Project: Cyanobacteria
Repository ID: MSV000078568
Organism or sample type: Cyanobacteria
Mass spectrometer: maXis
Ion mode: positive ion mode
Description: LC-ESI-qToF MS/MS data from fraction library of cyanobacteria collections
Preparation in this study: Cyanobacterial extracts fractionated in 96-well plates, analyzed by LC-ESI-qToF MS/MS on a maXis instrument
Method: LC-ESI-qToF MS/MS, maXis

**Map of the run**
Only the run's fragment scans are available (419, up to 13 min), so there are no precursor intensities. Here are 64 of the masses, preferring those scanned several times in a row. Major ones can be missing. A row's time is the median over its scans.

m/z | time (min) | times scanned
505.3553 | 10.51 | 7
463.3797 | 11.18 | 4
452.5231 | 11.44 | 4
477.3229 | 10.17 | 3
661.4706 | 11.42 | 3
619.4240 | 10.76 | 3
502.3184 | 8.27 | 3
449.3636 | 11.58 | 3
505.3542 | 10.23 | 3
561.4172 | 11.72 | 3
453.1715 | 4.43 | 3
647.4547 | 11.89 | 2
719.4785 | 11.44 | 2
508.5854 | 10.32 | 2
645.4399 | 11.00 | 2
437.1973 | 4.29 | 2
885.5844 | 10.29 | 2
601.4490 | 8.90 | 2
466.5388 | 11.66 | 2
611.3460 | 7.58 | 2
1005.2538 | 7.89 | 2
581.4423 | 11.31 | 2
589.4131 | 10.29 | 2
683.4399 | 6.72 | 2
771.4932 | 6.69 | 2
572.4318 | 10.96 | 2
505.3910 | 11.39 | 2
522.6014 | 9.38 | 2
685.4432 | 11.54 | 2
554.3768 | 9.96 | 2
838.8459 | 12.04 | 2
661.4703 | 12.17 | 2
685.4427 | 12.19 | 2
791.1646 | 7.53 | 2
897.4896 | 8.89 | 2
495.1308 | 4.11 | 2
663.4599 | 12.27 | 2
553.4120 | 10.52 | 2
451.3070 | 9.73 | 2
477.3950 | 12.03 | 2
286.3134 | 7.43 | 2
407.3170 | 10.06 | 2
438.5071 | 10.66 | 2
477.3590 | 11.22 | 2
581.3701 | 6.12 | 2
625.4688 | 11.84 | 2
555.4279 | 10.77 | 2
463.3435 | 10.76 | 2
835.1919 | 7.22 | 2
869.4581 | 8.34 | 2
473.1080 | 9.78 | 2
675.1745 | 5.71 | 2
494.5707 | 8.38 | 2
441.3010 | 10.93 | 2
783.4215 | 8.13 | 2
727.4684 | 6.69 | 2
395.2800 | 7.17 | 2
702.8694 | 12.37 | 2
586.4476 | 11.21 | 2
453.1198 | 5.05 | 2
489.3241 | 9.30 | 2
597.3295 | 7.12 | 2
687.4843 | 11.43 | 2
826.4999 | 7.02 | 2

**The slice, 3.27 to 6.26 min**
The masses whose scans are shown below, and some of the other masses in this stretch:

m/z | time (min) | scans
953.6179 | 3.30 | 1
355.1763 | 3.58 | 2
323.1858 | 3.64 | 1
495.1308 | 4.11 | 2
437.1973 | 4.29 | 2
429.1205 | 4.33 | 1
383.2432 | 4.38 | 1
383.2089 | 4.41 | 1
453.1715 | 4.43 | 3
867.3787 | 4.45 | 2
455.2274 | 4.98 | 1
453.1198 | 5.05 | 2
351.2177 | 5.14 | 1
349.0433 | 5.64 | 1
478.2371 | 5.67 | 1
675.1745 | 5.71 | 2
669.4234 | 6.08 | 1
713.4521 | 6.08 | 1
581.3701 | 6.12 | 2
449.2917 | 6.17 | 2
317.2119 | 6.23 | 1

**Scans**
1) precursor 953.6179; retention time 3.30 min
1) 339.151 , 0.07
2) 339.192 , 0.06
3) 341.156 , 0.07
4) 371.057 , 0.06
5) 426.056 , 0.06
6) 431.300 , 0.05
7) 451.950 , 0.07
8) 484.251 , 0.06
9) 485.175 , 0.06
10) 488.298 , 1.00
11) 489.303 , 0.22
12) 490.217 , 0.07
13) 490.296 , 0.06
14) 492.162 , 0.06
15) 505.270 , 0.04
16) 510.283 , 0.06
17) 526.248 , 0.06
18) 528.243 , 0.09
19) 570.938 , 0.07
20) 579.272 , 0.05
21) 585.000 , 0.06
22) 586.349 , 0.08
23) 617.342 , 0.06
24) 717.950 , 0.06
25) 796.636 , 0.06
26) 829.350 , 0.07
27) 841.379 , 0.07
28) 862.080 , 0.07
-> The ion is C52H86N2NaO12+. A better scan would help confirm this. Estimated probability 0.93.
Chance of each structure for C26H43NO6 [2M+Na]+: 0.21 glycocholic acid, CC(CCC(=O)NCC(=O)O)C1CCC2C3C(O)CC4CC(O)CCC4(C)C3CC(O)C12C | 0.08 glycohyocholic acid, CC(CCC(=O)NCC(=O)O)C1CCC2C3C(O)C(O)C4CC(O)CCC4(C)C3CCC12C | 0.71 something else

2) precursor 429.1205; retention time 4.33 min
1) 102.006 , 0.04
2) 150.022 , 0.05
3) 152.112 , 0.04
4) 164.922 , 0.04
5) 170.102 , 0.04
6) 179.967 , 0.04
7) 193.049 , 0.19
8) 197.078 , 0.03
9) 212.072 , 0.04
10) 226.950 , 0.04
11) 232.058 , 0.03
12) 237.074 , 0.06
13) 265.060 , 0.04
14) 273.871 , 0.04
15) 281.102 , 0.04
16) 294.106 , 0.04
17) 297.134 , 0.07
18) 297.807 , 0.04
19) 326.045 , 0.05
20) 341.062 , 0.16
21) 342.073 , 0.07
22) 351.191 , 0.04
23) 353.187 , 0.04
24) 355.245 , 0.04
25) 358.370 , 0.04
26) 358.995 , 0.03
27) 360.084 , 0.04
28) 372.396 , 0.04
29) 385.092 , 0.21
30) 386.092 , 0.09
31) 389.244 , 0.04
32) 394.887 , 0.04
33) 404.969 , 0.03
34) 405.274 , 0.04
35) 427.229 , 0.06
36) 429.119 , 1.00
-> Ion formula probably C22H21O9+. A better scan would help confirm this.

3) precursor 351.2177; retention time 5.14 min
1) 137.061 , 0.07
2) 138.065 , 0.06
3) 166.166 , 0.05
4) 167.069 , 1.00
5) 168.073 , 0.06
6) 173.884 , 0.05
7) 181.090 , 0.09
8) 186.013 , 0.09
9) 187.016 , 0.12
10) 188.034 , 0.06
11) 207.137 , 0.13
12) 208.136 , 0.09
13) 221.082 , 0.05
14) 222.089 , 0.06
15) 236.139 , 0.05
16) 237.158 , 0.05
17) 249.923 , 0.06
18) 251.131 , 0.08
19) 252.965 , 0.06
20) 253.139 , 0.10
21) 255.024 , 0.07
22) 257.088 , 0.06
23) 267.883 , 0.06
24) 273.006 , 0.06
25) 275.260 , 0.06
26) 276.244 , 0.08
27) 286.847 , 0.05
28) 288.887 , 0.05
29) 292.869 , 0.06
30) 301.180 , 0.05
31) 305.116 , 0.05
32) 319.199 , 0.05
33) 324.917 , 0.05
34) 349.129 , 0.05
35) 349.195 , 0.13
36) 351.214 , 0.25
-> Ion formula probably C20H31O5+. Estimated probability 0.61.

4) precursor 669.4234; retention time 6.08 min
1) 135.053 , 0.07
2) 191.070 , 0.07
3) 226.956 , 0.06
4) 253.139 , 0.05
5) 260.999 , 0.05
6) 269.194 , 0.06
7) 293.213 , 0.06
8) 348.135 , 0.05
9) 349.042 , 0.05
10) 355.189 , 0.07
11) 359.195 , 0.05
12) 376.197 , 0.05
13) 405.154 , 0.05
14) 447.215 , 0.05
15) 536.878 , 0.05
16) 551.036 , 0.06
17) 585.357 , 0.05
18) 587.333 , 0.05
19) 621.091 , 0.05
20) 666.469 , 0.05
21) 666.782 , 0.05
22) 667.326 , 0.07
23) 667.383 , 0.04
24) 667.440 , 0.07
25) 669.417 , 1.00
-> Ion formula probably C34H62NaO11+. This ion alone may not settle the call.

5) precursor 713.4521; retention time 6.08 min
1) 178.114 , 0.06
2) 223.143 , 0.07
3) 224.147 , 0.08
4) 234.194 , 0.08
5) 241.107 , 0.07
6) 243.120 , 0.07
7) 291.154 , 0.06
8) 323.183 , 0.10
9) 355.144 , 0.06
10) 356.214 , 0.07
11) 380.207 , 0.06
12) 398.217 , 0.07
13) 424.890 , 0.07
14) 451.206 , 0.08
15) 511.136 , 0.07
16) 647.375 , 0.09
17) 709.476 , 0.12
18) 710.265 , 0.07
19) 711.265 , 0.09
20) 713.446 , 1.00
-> Ion formula probably C36H66NaO12+. This ion alone may not settle the call. Estimated probability 0.66.

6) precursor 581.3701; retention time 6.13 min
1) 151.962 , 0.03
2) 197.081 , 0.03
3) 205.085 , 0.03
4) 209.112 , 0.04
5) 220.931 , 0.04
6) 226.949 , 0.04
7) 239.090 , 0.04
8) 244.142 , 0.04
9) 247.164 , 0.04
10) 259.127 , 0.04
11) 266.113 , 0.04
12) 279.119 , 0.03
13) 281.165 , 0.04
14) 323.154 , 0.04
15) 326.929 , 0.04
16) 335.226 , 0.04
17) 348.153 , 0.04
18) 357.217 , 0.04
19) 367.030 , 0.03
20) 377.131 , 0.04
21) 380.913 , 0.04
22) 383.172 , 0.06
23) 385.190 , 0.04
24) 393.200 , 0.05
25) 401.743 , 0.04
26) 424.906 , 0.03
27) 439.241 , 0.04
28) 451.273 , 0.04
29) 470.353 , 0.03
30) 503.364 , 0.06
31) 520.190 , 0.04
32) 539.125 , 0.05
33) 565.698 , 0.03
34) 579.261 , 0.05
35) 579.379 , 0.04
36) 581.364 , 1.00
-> The ion is C30H54NaO9+. This ion alone may not settle the call.

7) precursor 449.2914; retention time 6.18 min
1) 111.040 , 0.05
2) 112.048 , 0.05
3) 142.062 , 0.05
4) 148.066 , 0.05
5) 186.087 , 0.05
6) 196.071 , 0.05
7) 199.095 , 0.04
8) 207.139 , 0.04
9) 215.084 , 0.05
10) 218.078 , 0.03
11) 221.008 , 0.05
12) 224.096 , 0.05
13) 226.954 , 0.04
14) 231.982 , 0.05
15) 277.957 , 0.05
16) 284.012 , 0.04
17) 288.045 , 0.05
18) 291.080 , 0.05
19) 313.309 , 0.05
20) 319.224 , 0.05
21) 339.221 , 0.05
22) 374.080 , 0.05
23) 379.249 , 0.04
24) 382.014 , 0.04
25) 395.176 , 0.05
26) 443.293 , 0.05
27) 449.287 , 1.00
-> Ion formula probably C24H42NaO6+. This ion alone may not settle the call.

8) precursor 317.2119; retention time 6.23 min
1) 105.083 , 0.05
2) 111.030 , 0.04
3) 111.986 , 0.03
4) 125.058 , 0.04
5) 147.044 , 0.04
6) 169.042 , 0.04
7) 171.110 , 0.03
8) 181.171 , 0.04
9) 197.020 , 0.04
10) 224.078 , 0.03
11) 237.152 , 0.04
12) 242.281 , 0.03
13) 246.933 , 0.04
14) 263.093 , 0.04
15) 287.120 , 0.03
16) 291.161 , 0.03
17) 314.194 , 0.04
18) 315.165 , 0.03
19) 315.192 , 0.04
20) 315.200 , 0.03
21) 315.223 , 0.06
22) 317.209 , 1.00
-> Ion formula probably C20H29O3+. A better scan would help confirm this.

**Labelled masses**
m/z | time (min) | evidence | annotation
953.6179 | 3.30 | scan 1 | probably C52H86N2NaO12+
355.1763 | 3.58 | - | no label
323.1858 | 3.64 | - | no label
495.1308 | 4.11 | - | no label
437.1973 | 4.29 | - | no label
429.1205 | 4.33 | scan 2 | tentatively C22H21O9+
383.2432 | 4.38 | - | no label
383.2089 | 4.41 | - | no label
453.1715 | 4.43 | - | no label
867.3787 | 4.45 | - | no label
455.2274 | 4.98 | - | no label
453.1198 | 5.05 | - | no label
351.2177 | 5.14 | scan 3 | tentatively C20H31O5+
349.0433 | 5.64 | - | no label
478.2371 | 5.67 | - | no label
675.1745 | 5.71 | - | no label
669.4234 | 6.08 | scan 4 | tentatively C34H62NaO11+
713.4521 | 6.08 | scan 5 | tentatively C36H66NaO12+
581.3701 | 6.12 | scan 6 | probably C30H54NaO9+
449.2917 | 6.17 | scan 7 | tentatively C24H42NaO6+
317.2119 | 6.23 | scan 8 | tentatively C20H29O3+